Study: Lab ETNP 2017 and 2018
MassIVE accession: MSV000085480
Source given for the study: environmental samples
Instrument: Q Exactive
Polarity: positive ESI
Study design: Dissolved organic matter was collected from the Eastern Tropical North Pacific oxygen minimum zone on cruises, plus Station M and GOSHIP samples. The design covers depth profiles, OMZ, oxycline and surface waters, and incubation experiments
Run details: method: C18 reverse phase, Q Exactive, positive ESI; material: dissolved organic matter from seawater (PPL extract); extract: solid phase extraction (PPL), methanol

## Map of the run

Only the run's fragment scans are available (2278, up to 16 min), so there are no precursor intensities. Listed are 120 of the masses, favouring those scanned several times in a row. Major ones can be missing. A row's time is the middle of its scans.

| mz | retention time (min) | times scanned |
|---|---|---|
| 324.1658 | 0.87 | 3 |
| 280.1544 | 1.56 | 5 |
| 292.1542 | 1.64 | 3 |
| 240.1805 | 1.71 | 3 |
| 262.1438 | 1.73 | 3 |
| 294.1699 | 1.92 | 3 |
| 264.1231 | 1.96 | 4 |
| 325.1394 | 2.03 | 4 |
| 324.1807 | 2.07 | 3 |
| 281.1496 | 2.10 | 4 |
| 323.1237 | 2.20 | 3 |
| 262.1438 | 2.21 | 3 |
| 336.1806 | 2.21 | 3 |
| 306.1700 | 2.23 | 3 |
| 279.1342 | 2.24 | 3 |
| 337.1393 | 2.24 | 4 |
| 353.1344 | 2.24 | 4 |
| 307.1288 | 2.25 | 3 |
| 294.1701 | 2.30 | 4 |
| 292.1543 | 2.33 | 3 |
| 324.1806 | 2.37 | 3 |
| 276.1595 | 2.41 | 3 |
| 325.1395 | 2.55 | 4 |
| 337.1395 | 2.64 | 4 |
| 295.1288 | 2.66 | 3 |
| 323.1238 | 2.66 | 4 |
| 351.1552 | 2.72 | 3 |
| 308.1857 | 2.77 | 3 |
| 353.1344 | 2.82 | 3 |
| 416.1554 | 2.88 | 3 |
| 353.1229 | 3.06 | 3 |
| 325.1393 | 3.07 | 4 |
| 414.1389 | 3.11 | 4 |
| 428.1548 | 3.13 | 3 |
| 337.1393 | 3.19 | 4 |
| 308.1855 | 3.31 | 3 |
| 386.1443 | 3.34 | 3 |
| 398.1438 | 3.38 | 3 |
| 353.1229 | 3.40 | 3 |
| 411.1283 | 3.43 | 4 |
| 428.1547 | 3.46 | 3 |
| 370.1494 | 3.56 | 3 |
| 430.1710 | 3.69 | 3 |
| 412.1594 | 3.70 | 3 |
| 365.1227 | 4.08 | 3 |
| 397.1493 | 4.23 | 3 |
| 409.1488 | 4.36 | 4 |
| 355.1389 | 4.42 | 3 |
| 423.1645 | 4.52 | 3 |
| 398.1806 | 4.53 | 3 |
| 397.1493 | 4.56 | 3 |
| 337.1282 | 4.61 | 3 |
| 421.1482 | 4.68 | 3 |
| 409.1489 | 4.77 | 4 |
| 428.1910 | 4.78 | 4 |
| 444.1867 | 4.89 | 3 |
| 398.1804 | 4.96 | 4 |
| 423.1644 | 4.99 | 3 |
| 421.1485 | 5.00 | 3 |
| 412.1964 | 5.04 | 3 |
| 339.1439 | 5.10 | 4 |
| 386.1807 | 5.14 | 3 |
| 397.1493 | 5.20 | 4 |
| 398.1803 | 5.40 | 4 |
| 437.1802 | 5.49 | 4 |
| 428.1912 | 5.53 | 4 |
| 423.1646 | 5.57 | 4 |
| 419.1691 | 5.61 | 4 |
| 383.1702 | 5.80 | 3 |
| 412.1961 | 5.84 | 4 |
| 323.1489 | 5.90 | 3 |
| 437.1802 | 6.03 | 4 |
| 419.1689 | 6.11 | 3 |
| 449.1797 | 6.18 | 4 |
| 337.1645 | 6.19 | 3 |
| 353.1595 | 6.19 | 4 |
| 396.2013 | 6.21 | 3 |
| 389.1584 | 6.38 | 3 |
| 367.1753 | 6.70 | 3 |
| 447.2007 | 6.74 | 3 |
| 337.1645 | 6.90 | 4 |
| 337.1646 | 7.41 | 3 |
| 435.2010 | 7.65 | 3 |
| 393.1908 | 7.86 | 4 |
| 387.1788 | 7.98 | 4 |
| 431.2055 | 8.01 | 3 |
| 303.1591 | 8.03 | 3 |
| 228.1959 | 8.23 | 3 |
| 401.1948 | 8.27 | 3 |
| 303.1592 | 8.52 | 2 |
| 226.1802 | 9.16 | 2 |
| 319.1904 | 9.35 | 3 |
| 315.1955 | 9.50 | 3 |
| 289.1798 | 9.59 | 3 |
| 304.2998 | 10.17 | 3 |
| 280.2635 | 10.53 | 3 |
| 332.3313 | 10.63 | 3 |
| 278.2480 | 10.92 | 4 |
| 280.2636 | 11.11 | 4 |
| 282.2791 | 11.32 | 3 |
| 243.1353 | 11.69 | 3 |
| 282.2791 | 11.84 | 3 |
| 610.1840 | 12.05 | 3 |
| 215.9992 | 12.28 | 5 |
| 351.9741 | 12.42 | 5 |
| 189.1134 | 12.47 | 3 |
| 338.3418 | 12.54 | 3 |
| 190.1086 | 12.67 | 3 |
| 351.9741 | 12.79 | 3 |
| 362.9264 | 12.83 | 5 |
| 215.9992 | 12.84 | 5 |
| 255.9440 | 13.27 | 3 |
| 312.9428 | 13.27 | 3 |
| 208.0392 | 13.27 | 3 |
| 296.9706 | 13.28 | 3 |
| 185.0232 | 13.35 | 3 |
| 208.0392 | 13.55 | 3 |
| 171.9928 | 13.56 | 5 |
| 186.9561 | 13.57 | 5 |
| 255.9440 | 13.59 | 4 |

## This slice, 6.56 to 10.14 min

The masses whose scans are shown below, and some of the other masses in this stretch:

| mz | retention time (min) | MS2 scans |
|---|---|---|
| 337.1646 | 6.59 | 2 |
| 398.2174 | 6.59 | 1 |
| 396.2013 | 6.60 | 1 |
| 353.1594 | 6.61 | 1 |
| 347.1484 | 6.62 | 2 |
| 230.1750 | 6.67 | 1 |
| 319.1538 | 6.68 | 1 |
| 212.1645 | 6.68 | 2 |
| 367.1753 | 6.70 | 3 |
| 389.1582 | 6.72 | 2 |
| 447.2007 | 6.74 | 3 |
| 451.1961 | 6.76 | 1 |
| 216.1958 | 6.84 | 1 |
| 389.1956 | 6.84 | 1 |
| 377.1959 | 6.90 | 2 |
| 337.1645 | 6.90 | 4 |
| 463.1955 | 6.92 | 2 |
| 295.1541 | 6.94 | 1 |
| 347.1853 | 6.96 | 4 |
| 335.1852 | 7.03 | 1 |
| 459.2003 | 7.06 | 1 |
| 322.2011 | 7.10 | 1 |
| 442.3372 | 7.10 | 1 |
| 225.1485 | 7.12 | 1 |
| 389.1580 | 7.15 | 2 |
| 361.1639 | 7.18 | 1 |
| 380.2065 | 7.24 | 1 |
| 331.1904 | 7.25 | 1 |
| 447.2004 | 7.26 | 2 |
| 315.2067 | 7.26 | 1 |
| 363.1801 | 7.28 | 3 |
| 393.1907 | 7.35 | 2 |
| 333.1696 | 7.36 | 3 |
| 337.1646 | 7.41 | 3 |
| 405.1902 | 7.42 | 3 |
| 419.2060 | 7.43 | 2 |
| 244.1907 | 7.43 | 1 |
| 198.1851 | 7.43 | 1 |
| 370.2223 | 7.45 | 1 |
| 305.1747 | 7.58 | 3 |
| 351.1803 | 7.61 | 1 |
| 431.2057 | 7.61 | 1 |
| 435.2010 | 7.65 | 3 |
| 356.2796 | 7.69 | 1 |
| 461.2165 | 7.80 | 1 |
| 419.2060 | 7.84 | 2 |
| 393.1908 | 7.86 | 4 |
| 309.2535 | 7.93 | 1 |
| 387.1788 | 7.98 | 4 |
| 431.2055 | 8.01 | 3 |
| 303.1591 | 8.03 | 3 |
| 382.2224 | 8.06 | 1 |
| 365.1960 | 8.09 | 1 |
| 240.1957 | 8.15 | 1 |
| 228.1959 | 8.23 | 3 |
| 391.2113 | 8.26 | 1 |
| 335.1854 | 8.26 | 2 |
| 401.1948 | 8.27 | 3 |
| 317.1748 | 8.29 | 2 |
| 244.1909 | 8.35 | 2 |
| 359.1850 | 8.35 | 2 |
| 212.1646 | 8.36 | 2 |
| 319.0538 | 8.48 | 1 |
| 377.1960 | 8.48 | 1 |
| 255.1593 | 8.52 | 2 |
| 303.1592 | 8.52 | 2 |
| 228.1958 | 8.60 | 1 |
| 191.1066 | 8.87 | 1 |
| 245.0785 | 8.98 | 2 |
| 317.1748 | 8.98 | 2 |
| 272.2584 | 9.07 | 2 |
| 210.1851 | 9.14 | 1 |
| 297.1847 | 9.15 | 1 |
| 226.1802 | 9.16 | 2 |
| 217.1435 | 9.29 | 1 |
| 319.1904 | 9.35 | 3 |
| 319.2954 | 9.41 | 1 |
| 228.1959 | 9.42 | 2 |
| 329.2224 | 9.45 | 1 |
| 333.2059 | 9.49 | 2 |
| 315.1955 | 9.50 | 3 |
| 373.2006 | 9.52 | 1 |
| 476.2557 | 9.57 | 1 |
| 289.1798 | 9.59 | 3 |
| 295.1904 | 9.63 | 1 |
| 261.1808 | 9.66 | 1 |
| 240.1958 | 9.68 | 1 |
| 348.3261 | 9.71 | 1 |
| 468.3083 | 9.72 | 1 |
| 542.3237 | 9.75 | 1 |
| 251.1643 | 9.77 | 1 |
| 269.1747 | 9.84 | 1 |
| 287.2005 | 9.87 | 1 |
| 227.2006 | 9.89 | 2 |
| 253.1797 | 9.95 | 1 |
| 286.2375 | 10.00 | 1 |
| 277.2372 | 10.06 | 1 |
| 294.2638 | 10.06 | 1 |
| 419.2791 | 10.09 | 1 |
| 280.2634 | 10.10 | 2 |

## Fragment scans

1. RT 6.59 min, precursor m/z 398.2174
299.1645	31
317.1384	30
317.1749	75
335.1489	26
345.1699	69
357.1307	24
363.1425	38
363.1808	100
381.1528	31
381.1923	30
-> C20H32NO7+; most likely C20H28O7 as [M+NH4]+. No structure assigned. Estimated probability 0.97.
Peaks: 299.1645: C19H23O3+; 317.1384: C18H21O5+; 317.1749: C19H25O4+; 335.1489: C18H23O6+; 345.1699: C20H25O5+ (2 H2O + NH3 lost); 363.1808: C20H27O6+ (H2O + NH3 lost); 381.1923: C20H29O7+ (NH3 lost)

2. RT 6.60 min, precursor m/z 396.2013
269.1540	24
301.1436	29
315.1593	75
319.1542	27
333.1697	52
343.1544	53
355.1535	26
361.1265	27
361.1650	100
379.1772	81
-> C20H30NO7+; most likely C20H26O7 as [M+NH4]+. No structure assigned. Estimated probability 0.96.
Peaks: 269.1540: C18H21O2+; 301.1436: C18H21O4+; 315.1593: C19H23O4+; 319.1542: C18H23O5+ (C2H7NO2 lost); 333.1697: C19H25O5+ (CH5NO2 lost); 343.1544: C20H23O5+ (2 H2O + NH3 lost); 361.1650: C20H25O6+ (H2O + NH3 lost)

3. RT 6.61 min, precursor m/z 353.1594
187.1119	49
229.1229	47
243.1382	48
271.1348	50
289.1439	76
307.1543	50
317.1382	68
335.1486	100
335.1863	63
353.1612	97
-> C18H25O7+; most likely C18H24O7 as [M+H]+. No structure assigned. Estimated probability 0.91.
Possible structures for C18H24O7 [M+H]+ (probability): CC1C(=O)OC2CC34C5CC(C(C)(C)C)C3C(O)OC4(C(=O)O5)C21O: 7%; CC1C2OC3=C(C(=O)OC3(C)O)C(=O)C1(C)C1CCCCC1(O)C2O: 3%; none of these: 90%
Peaks: 187.1119: C13H15O+; 229.1229: C15H17O2+; 243.1382: C16H19O2+; 289.1439: C17H21O4+ (CH2O2 + H2O lost); 307.1543: C17H23O5+ (CH2O2 lost); 317.1382: C18H21O5+ (2 H2O lost); 335.1486: C18H23O6+ (H2O lost); 353.1612: C18H25O7+ (precursor)

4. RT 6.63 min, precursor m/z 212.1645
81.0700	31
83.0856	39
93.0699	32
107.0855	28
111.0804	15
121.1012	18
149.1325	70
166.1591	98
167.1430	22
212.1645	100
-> The ion is C12H22NO2+. Estimated probability 1.00.
Peaks: 81.0700: C6H9+; 83.0856: C6H11+; 93.0699: C7H9+; 107.0855: C8H11+; 111.0804: C7H11O+; 121.1012: C9H13+ (C3H9NO2 lost); 149.1325: C11H17+ (CH5NO2 lost); 166.1591: C11H20N+ (CH2O2 lost); 167.1430: C11H19O+ (CH3NO lost); 212.1645: C12H22NO2+ (precursor)

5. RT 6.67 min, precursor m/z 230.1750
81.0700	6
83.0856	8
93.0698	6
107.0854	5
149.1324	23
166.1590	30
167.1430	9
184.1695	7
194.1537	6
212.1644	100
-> C12H24NO3+; most likely C12H23NO3 as [M+H]+. No structure assigned. Estimated probability 0.98. Likely class: Fatty Acyls.
Possible structures for C12H23NO3 [M+H]+ (probability): 12-amino-12-oxododecanoic acid, NC(=O)CCCCCCCCCCC(=O)O (in silico): 21%; none of these: 79%
Peaks: 81.0700: C6H9+; 83.0856: C6H11+; 93.0698: C7H9+; 107.0854: C8H11+; 149.1324: C11H17+; 166.1590: C11H20N+ (CH2O2 + H2O lost); 167.1430: C11H19O+ (CH5NO2 lost); 184.1695: C11H22NO+ (CH2O2 lost); 194.1537: C12H20NO+ (2 H2O lost); 212.1644: C12H22NO2+ (H2O lost)

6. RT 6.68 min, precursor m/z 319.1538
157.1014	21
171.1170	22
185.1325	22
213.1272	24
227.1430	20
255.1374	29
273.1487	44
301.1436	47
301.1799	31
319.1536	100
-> The ion is C18H23O5+. Estimated probability 1.00.
Peaks: 157.1014: C12H13+; 171.1170: C13H15+; 185.1325: C14H17+; 213.1272: C15H17O+; 227.1430: C16H19O+ (C2H4O4 lost); 255.1374: C17H19O2+ (CH2O2 + H2O lost); 273.1487: C17H21O3+ (CH2O2 lost); 301.1436: C18H21O4+ (H2O lost); 319.1536: C18H23O5+ (precursor)

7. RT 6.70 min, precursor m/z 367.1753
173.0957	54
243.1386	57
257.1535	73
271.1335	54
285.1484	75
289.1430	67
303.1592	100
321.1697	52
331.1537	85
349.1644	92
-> C19H27O7+; most likely C19H26O7 as [M+H]+. No structure assigned. Estimated probability 0.95.
Peaks: 173.0957: C12H13O+; 243.1386: C16H19O2+; 257.1535: C17H21O2+; 271.1335: C17H19O3+; 285.1484: C18H21O3+; 289.1430: C17H21O4+ (C2H6O3 lost); 303.1592: C18H23O4+ (CH2O2 + H2O lost); 321.1697: C18H25O5+ (CH2O2 lost); 331.1537: C19H23O5+ (2 H2O lost); 349.1644: C19H25O6+ (H2O lost)

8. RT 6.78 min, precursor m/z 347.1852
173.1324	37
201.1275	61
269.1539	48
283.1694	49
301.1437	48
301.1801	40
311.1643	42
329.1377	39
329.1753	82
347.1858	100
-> The ion is C20H27O5+. Estimated probability 1.00.
Peaks: 173.1324: C13H17+; 201.1275: C14H17O+; 269.1539: C18H21O2+ (C2H6O3 lost); 283.1694: C19H23O2+ (CH2O2 + H2O lost); 301.1437: C18H21O4+ (C2H6O lost); 301.1801: C19H25O3+ (CH2O2 lost); 311.1643: C20H23O3+ (2 H2O lost); 329.1753: C20H25O4+ (H2O lost); 347.1858: C20H27O5+ (precursor)

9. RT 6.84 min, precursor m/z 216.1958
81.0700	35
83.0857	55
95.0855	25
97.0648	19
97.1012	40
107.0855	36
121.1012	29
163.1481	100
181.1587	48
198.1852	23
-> The ion is C12H26NO2+. Estimated probability 1.00.
Peaks: 81.0700: C6H9+; 83.0857: C6H11+; 95.0855: C7H11+; 97.0648: C6H9O+; 97.1012: C7H13+; 107.0855: C8H11+; 121.1012: C9H13+; 163.1481: C12H19+ (2 H2O + NH3 lost); 181.1587: C12H21O+ (H2O + NH3 lost); 198.1852: C12H24NO+ (H2O lost)

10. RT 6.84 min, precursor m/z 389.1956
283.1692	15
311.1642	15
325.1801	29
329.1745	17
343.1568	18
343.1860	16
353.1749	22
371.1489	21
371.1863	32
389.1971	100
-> The ion is C22H29O6+. Estimated probability 0.99.
Peaks: 283.1692: C19H23O2+; 311.1642: C20H23O3+ (C2H6O3 lost); 325.1801: C21H25O3+ (CH2O2 + H2O lost); 329.1745: C20H25O4+ (C2H4O2 lost); 353.1749: C22H25O4+ (2 H2O lost); 371.1863: C22H27O5+ (H2O lost); 389.1971: C22H29O6+ (precursor)

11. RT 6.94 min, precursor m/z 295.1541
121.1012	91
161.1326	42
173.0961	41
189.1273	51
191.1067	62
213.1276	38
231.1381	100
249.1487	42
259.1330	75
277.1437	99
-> C16H23O5+; most likely C16H22O5 as [M+H]+. No structure assigned. Estimated probability 0.96.
Peaks: 121.1012: C9H13+; 161.1326: C12H17+; 173.0961: C12H13O+; 189.1273: C13H17O+; 191.1067: C12H15O2+; 213.1276: C15H17O+; 231.1381: C15H19O2+ (CH2O2 + H2O lost); 249.1487: C15H21O3+ (CH2O2 lost); 259.1330: C16H19O3+ (2 H2O lost); 277.1437: C16H21O4+ (H2O lost)

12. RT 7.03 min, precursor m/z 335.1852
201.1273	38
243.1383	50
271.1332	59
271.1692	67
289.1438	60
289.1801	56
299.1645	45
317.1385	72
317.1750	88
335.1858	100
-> The ion is C19H27O5+. Estimated probability 1.00.
Peaks: 201.1273: C14H17O+; 243.1383: C16H19O2+ (C3H8O3 lost); 271.1332: C17H19O3+; 271.1692: C18H23O2+ (CH2O2 + H2O lost); 289.1438: C17H21O4+ (C2H6O lost); 289.1801: C18H25O3+ (CH2O2 lost); 299.1645: C19H23O3+ (2 H2O lost); 317.1750: C19H25O4+ (H2O lost); 335.1858: C19H27O5+ (precursor)

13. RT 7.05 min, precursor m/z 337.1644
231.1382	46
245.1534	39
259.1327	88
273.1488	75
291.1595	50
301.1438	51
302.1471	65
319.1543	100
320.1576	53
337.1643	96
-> C18H25O6+; most likely C18H24O6 as [M+H]+. No structure assigned. Estimated probability 0.96.
Peaks: 231.1382: C15H19O2+; 245.1534: C16H21O2+ (C2H4O4 lost); 259.1327: C16H19O3+ (C2H6O3 lost); 273.1488: C17H21O3+ (CH2O2 + H2O lost); 291.1595: C17H23O4+ (CH2O2 lost); 301.1438: C18H21O4+ (2 H2O lost); 319.1543: C18H23O5+ (H2O lost); 337.1643: C18H25O6+ (precursor)

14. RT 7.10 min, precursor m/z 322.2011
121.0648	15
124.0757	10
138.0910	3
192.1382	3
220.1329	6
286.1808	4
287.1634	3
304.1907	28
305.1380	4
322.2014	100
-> The ion is C18H28NO4+. Estimated probability 1.00.
Peaks: 121.0648: C8H9O+; 124.0757: C7H10NO+; 138.0910: C8H12NO+; 192.1382: C12H18NO+; 220.1329: C13H18NO2+; 286.1808: C18H24NO2+ (2 H2O lost); 287.1634: C18H23O3+ (H2O + NH3 lost); 304.1907: C18H26NO3+ (H2O lost); 322.2014: C18H28NO4+ (precursor)

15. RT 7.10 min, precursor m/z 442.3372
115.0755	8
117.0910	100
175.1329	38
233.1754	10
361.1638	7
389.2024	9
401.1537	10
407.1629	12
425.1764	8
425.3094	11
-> The ion is C21H48NO8+. This ion alone may not settle the call. Estimated probability 0.92.
Peaks: 115.0755: C6H11O2+; 117.0910: C6H13O2+; 175.1329: C9H19O3+; 233.1754: C12H25O4+

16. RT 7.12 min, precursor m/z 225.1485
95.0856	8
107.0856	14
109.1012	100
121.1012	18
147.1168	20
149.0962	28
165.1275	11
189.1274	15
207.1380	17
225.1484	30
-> C13H21O3+; most likely C13H20O3 as [M+H]+. No structure assigned. Estimated probability 0.90.
Peaks: 95.0856: C7H11+; 107.0856: C8H11+; 109.1012: C8H13+; 121.1012: C9H13+; 147.1168: C11H15+ (C2H6O3 lost); 149.0962: C10H13O+ (C3H8O2 lost); 165.1275: C11H17O+ (C2H4O2 lost); 189.1274: C13H17O+ (2 H2O lost); 207.1380: C13H19O2+ (H2O lost); 225.1484: C13H21O3+ (precursor)

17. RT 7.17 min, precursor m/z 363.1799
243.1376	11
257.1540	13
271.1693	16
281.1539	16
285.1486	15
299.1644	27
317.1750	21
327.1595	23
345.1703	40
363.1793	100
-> C20H27O6+; most likely C20H26O6 as [M+H]+. No structure assigned. Estimated probability 0.93.
Peaks: 243.1376: C16H19O2+; 257.1540: C17H21O2+; 271.1693: C18H23O2+ (C2H4O4 lost); 281.1539: C19H21O2+; 285.1486: C18H21O3+ (C2H6O3 lost); 299.1644: C19H23O3+ (CH2O2 + H2O lost); 317.1750: C19H25O4+ (CH2O2 lost); 327.1595: C20H23O4+ (2 H2O lost); 345.1703: C20H25O5+ (H2O lost); 363.1793: C20H27O6+ (precursor)

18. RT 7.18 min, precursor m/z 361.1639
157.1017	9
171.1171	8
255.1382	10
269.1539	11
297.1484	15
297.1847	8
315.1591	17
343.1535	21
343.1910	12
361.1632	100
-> The ion is C20H25O6+. Estimated probability 1.00.
Peaks: 157.1017: C12H13+; 171.1171: C13H15+; 255.1382: C17H19O2+; 269.1539: C18H21O2+ (C2H4O4 lost); 297.1484: C19H21O3+ (CH2O2 + H2O lost); 315.1591: C19H23O4+ (CH2O2 lost); 343.1535: C20H23O5+ (H2O lost); 361.1632: C20H25O6+ (precursor)

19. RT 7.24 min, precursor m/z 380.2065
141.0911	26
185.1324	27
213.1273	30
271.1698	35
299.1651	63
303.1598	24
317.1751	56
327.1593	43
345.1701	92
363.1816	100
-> C20H30NO6+; most likely C20H26O6 as [M+NH4]+. No structure assigned. Estimated probability 0.95.
Peaks: 141.0911: C8H13O2+; 185.1324: C14H17+; 213.1273: C15H17O+; 271.1698: C18H23O2+; 299.1651: C19H23O3+; 303.1598: C18H23O4+ (C2H7NO2 lost); 317.1751: C19H25O4+ (CH5NO2 lost); 327.1593: C20H23O4+ (2 H2O + NH3 lost); 345.1701: C20H25O5+ (H2O + NH3 lost); 363.1816: C20H27O6+ (NH3 lost)

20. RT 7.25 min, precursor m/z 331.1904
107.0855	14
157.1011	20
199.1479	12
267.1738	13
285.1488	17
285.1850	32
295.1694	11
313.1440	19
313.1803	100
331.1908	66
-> The ion is C20H27O4+. Estimated probability 1.00.
Peaks: 107.0855: C8H11+; 157.1011: C12H13+; 199.1479: C15H19+; 267.1738: C19H23O+ (CH2O2 + H2O lost); 285.1488: C18H21O3+ (C2H6O lost); 285.1850: C19H25O2+ (CH2O2 lost); 295.1694: C20H23O2+ (2 H2O lost); 313.1803: C20H25O3+ (H2O lost); 331.1908: C20H27O4+ (precursor)

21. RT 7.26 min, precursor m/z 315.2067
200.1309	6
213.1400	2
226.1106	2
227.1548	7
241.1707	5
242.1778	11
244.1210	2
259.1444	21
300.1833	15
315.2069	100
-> The ion is C19H27N2O2+. Estimated probability 0.99.
Peaks: 200.1309: C13H16N2+•; 227.1548: C15H19N2+ (C4H8O2 lost); 241.1707: C16H21N2+ (C3H6O2 lost); 242.1778: C16H22N2+•; 244.1210: C14H16N2O2+•; 259.1444: C15H19N2O2+ (C4H8 lost); 300.1833: C18H24N2O2+•; 315.2069: C19H27N2O2+ (precursor)

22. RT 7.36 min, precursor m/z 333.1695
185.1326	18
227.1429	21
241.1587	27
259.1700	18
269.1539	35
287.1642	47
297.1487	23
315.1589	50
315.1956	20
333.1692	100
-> The ion is C19H25O5+. Estimated probability 1.00.
Peaks: 185.1326: C14H17+; 227.1429: C16H19O+; 241.1587: C17H21O+ (C2H4O4 lost); 259.1700: C17H23O2+ (C2H2O3 lost); 269.1539: C18H21O2+ (CH2O2 + H2O lost); 287.1642: C18H23O3+ (CH2O2 lost); 297.1487: C19H21O3+ (2 H2O lost); 315.1589: C19H23O4+ (H2O lost); 333.1692: C19H25O5+ (precursor)

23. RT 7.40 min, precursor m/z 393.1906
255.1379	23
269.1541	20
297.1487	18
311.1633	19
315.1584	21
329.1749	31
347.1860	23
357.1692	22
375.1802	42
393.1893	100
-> C21H29O7+; most likely C21H28O7 as [M+H]+. No structure assigned. Estimated probability 0.86. Likely class: Prenol lipids.
Peaks: 255.1379: C17H19O2+; 269.1541: C18H21O2+; 297.1487: C19H21O3+; 311.1633: C20H23O3+; 315.1584: C19H23O4+ (C2H6O3 lost); 329.1749: C20H25O4+ (CH2O2 + H2O lost); 347.1860: C20H27O5+ (CH2O2 lost); 357.1692: C21H25O5+ (2 H2O lost); 375.1802: C21H27O6+ (H2O lost); 393.1893: C21H29O7+ (precursor)

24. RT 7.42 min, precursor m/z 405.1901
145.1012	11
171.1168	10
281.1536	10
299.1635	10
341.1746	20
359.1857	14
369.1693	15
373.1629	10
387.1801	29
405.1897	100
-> C22H29O7+; most likely C22H28O7 as [M+H]+. No structure assigned. Estimated probability 0.83.
Peaks: 145.1012: C11H13+; 171.1168: C13H15+; 281.1536: C19H21O2+; 299.1635: C19H23O3+; 341.1746: C21H25O4+ (CH2O2 + H2O lost); 359.1857: C21H27O5+ (CH2O2 lost); 369.1693: C22H25O5+ (2 H2O lost); 387.1801: C22H27O6+ (H2O lost); 405.1897: C22H29O7+ (precursor)

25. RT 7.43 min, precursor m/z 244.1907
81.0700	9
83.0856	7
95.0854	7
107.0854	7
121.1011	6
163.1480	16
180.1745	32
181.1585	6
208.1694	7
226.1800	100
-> C13H26NO3+; most likely C13H25NO3 as [M+H]+. No structure assigned. Estimated probability 0.99. Likely class: Fatty Acyls.
Possible structures for C13H25NO3 [M+H]+ (probability): 13-amino-13-oxotridecanoic acid, NC(=O)CCCCCCCCCCCC(=O)O (in silico): 21%; none of these: 79%
Peaks: 81.0700: C6H9+; 83.0856: C6H11+; 95.0854: C7H11+; 107.0854: C8H11+; 121.1011: C9H13+; 163.1480: C12H19+; 180.1745: C12H22N+ (CH2O2 + H2O lost); 181.1585: C12H21O+ (CH5NO2 lost); 208.1694: C13H22NO+ (2 H2O lost); 226.1800: C13H24NO2+ (H2O lost)

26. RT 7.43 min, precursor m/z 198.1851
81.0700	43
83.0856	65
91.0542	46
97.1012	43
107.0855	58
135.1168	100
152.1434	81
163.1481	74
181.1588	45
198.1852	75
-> C12H24NO+; most likely C12H23NO as [M+H]+. No structure assigned. Estimated probability 0.93.
Peaks: 81.0700: C6H9+; 83.0856: C6H11+; 91.0542: C7H7+; 97.1012: C7H13+; 107.0855: C8H11+; 135.1168: C10H15+; 152.1434: C10H18N+ (C2H6O lost); 163.1481: C12H19+ (H2O + NH3 lost); 181.1588: C12H21O+ (NH3 lost); 198.1852: C12H24NO+ (precursor)

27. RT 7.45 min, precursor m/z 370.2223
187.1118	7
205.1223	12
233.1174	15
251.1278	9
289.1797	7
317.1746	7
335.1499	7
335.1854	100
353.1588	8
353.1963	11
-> C19H32NO6+; most likely C19H28O6 as [M+NH4]+. No structure assigned. Estimated probability 0.97.
Peaks: 187.1118: C13H15O+; 205.1223: C13H17O2+; 251.1278: C14H19O4+; 289.1797: C18H25O3+; 317.1746: C19H25O4+ (2 H2O + NH3 lost); 335.1854: C19H27O5+ (H2O + NH3 lost); 353.1963: C19H29O6+ (NH3 lost)

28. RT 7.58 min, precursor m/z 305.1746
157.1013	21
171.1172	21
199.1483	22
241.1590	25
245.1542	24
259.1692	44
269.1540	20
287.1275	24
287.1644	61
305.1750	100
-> The ion is C18H25O4+. Estimated probability 1.00.
Peaks: 157.1013: C12H13+; 171.1172: C13H15+; 199.1483: C15H19+; 241.1590: C17H21O+ (CH2O2 + H2O lost); 245.1542: C16H21O2+ (C2H4O2 lost); 259.1692: C17H23O2+ (CH2O2 lost); 269.1540: C18H21O2+ (2 H2O lost); 287.1644: C18H23O3+ (H2O lost); 305.1750: C18H25O4+ (precursor)

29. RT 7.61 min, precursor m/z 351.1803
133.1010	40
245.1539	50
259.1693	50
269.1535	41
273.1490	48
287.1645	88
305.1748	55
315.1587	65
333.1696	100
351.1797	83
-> C19H27O6+; most likely C19H26O6 as [M+H]+. No structure assigned. Estimated probability 0.92.
Peaks: 133.1010: C10H13+; 245.1539: C16H21O2+; 259.1693: C17H23O2+ (C2H4O4 lost); 269.1535: C18H21O2+; 273.1490: C17H21O3+ (C2H6O3 lost); 287.1645: C18H23O3+ (CH2O2 + H2O lost); 305.1748: C18H25O4+ (CH2O2 lost); 315.1587: C19H23O4+ (2 H2O lost); 333.1696: C19H25O5+ (H2O lost); 351.1797: C19H27O6+ (precursor)

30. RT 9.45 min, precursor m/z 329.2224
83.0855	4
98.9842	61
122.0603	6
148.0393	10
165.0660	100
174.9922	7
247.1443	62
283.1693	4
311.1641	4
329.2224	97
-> C20H29N2O2+; most likely C20H28N2O2 as [M+H]+. No structure assigned. Estimated probability 0.97. Likely class: Benzene and substituted derivatives.
Possible structures for C20H28N2O2 [M+H]+ (probability): 4-N,4-N-dicyclohexylbenzene-1,4-dicarboxamide, NC(=O)c1ccc(C(=O)N(C2CCCCC2)C2CCCCC2)cc1: 20%; 3-N,3-N-dicyclohexylbenzene-1,3-dicarboxamide, NC(=O)c1cccc(C(=O)N(C2CCCCC2)C2CCCCC2)c1: 6%; 1-N,4-N-dicyclohexylbenzene-1,4-dicarboxamide, O=C(NC1CCCCC1)c1ccc(C(=O)NC2CCCCC2)cc1: 3%; none of these: 71%
Peaks: 122.0603: C7H8NO+; 148.0393: C8H6NO2+; 165.0660: C8H9N2O2+; 247.1443: C14H19N2O2+ (C6H10 lost); 329.2224: C20H29N2O2+ (precursor)

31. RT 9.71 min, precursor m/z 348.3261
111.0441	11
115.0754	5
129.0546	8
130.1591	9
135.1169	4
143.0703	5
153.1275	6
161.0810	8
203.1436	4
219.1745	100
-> The ion is C23H42NO+. Estimated probability 0.91. Likely class: Benzene and substituted derivatives.
Peaks: 130.1591: C8H20N+; 153.1275: C10H17O+; 219.1745: C15H23O+

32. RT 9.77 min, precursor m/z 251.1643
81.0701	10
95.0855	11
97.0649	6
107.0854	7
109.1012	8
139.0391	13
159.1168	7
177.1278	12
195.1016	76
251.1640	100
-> Level 3: related to the [M+H]+ ion of alpha-Cyperone, C=C(C)C1C=C2C(C)C(=O)CCC2(C)CC1, with +O2 (+31.9898 Da). 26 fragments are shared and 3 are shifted. So [M+H]+ of C15H22O3. The scaffold is a hypothesis.
Peaks: 81.0701: C6H9+; 95.0855: C7H11+; 97.0649: C6H9O+; 107.0854: C8H11+; 109.1012: C8H13+; 159.1168: C12H15+ (C3H8O3 lost); 177.1278: C12H17O+ (C3H6O2 lost); 195.1016: C11H15O3+ (C4H8 lost); 251.1640: C15H23O3+ (precursor)

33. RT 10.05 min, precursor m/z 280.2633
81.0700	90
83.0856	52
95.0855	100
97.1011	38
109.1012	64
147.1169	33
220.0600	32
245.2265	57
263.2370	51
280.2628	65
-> The ion is C18H34NO+. Estimated probability 0.99. Likely class: Fatty Acyls.
Peaks: 81.0700: C6H9+; 83.0856: C6H11+; 95.0855: C7H11+; 97.1011: C7H13+; 109.1012: C8H13+; 147.1169: C11H15+; 245.2265: C18H29+ (H2O + NH3 lost); 263.2370: C18H31O+ (NH3 lost); 280.2628: C18H34NO+ (precursor)

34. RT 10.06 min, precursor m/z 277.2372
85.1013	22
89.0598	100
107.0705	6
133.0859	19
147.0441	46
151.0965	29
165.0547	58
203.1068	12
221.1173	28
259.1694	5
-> [M+H]+ of C15H32O4; best candidate, uncertain: 2-[2-(2-nonoxyethoxy)ethoxy]ethanol, CCCCCCCCCOCCOCCOCCO. Estimated probability 0.61. Likely class: Organooxygen compounds.
Possible structures for C15H32O4 [M+H]+ (probability): 2-[2-(2-nonoxyethoxy)ethoxy]ethanol, CCCCCCCCCOCCOCCOCCO: 61%; none of these: 39%
Peaks: 85.1013: C6H13+; 107.0705: C4H11O3+; 151.0965: C6H15O4+

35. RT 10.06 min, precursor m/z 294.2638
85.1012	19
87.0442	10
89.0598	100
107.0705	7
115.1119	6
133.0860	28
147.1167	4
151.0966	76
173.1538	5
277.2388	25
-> Elutes with scan 34, and together they fit one molecule, C15H32O4, as [M+H]+ there and [M+NH4]+ here. So this ion is probably C15H36NO4+.
Possible structures for C15H32O4 [M+NH4]+ (probability): 2-[2-(2-nonoxyethoxy)ethoxy]ethanol, CCCCCCCCCOCCOCCOCCO: 45%; 2-[2-[2-(7-methyloctoxy)ethoxy]ethoxy]ethanol, CC(C)CCCCCCOCCOCCOCCO: 4%; none of these: 51%
Peaks: 85.1012: C6H13+; 87.0442: C4H7O2+; 107.0705: C4H11O3+; 115.1119: C7H15O+; 151.0966: C6H15O4+

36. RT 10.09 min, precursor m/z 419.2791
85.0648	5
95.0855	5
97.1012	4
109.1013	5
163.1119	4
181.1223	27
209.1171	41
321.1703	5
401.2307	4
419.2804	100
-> The ion is C25H39O5+. Estimated probability 1.00.
Peaks: 85.0648: C5H9O+; 95.0855: C7H11+; 97.1012: C7H13+; 109.1013: C8H13+; 163.1119: C11H15O+; 181.1223: C11H17O2+; 209.1171: C12H17O3+; 321.1703: C18H25O5+ (C7H14 lost); 419.2804: C25H39O5+ (precursor)

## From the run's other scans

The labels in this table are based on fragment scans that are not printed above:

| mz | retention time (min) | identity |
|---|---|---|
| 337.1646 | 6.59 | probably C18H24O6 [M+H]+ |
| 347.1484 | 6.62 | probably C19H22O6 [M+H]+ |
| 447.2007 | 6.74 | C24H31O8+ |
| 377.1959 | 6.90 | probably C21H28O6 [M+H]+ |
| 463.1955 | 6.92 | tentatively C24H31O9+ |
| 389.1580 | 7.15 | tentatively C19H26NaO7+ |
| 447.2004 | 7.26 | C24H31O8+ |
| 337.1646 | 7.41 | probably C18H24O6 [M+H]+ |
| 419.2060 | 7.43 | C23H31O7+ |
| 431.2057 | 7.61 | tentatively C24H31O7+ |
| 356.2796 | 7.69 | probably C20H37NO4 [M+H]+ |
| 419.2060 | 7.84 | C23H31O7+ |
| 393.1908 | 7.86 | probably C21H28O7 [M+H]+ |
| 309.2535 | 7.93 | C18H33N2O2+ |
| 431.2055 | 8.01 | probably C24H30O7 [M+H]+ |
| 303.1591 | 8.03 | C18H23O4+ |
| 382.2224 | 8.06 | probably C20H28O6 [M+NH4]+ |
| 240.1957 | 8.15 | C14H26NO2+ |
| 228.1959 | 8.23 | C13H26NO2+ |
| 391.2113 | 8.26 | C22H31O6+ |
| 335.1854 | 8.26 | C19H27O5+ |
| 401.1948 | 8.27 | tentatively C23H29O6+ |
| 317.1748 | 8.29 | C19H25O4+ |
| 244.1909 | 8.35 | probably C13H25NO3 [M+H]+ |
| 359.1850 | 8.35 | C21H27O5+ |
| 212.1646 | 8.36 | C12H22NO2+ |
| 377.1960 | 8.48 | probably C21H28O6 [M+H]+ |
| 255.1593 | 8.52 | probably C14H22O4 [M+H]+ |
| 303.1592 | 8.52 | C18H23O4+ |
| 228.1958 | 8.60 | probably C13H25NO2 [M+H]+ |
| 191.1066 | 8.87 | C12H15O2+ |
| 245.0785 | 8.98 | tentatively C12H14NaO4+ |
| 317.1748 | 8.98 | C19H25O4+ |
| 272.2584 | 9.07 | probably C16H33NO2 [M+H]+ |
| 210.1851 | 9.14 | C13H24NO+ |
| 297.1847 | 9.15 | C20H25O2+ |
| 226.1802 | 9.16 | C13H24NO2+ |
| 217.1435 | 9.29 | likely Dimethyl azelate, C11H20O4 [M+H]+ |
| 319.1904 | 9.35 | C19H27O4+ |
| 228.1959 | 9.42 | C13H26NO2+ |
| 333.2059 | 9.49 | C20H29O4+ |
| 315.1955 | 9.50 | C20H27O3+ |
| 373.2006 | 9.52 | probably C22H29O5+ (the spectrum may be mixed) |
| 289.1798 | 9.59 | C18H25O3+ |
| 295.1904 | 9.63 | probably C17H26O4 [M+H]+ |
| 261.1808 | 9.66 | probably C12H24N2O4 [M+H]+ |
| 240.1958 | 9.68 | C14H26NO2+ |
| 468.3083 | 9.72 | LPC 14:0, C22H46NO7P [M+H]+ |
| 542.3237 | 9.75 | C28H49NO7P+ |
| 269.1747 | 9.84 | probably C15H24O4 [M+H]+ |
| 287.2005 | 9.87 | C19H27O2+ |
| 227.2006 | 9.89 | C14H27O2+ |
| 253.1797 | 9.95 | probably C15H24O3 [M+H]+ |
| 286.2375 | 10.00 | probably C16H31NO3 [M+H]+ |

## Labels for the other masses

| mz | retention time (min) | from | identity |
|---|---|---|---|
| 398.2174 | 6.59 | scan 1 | probably C20H28O7 [M+NH4]+ |
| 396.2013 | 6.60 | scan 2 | probably C20H26O7 [M+NH4]+ |
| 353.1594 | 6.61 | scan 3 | probably C18H24O7 [M+H]+ |
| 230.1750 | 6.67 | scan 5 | probably C12H23NO3 [M+H]+ |
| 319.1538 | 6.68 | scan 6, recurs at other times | C18H23O5+ (perhaps background, or a peak's tail) |
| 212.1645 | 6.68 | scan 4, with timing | probably [M+H-H2O]+ of the molecule that gives 230.1750 (C12H23NO3) |
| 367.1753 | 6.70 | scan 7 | probably C19H26O7 [M+H]+ |
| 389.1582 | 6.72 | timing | probably [M+Na]+ of the molecule that gives 367.1753 (C19H26O7) |
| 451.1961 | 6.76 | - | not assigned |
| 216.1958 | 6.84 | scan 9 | C12H26NO2+ |
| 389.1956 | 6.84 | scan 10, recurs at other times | C22H29O6+ (perhaps background, or a peak's tail) |
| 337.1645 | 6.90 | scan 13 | probably C18H24O6 [M+H]+ |
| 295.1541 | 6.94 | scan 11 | probably C16H22O5 [M+H]+ |
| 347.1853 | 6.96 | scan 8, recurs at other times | C20H27O5+ (perhaps background, or a peak's tail) |
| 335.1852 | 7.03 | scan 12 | C19H27O5+ |
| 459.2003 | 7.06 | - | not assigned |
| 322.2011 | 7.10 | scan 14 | C18H28NO4+ |
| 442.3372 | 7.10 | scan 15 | probably C21H48NO8+ |
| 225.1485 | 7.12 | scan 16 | probably C13H20O3 [M+H]+ |
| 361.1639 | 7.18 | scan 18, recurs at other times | C20H25O6+ (perhaps background, or a peak's tail) |
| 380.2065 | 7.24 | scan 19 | probably C20H26O6 [M+NH4]+ |
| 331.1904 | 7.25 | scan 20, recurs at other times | C20H27O4+ (perhaps background, or a peak's tail) |
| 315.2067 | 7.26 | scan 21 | C19H27N2O2+ |
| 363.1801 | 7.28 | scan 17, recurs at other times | probably C20H26O6 [M+H]+ (perhaps background, or a peak's tail) |
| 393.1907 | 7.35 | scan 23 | probably C21H28O7 [M+H]+ |
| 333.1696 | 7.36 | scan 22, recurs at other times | C19H25O5+ (perhaps background, or a peak's tail) |
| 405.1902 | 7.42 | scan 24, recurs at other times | probably C22H28O7 [M+H]+ (perhaps background, or a peak's tail) |
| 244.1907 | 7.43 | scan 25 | probably C13H25NO3 [M+H]+ |
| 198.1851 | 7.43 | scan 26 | probably C12H23NO [M+H]+ |
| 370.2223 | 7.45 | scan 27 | probably C19H28O6 [M+NH4]+ |
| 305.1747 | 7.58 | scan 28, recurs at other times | C18H25O4+ (perhaps background, or a peak's tail) |
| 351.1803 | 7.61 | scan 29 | probably C19H26O6 [M+H]+ |
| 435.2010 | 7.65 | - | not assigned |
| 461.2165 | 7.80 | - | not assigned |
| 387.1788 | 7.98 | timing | probably [M+Na]+ of the molecule that gives 382.2224 (C20H28O6) |
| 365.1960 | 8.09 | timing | probably [M+H]+ of the molecule that gives 382.2224 (C20H28O6) |
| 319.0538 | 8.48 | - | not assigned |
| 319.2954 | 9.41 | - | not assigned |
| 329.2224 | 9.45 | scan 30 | probably C20H28N2O2 [M+H]+ |
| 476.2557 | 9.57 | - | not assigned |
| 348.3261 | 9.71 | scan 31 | C23H42NO+ |
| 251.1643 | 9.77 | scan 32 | probably C15H22O3 [M+H]+ |
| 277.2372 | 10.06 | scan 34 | tentatively 2-[2-(2-nonoxyethoxy)ethoxy]ethanol, C15H32O4 [M+H]+, usually a lab contaminant |
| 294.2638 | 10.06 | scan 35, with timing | probably [M+NH4]+ of the molecule that gives 277.2372 (tentatively 2-[2-(2-nonoxyethoxy)ethoxy]ethanol), usually a lab contaminant |
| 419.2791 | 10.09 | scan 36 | C25H39O5+ |
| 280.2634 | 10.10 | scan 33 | C18H34NO+ |

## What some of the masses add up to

- At 6.67 min, 2 masses probably come from one molecule, C12H23NO3: 230.1750 [M+H]+ and 212.1645 [M+H-H2O]+.
- At 6.70 min, 2 masses probably come from one molecule, C19H26O7: 367.1753 [M+H]+ and 389.1582 [M+Na]+.
- At 8.06 min, 3 masses probably come from one molecule, C20H28O6: 382.2224 [M+NH4]+, 365.1960 [M+H]+ and 387.1788 [M+Na]+.
- At 10.06 min, 2 masses probably come from one molecule, tentatively 2-[2-(2-nonoxyethoxy)ethoxy]ethanol (C15H32O4), usually a lab contaminant: 277.2372 [M+H]+ and 294.2638 [M+NH4]+.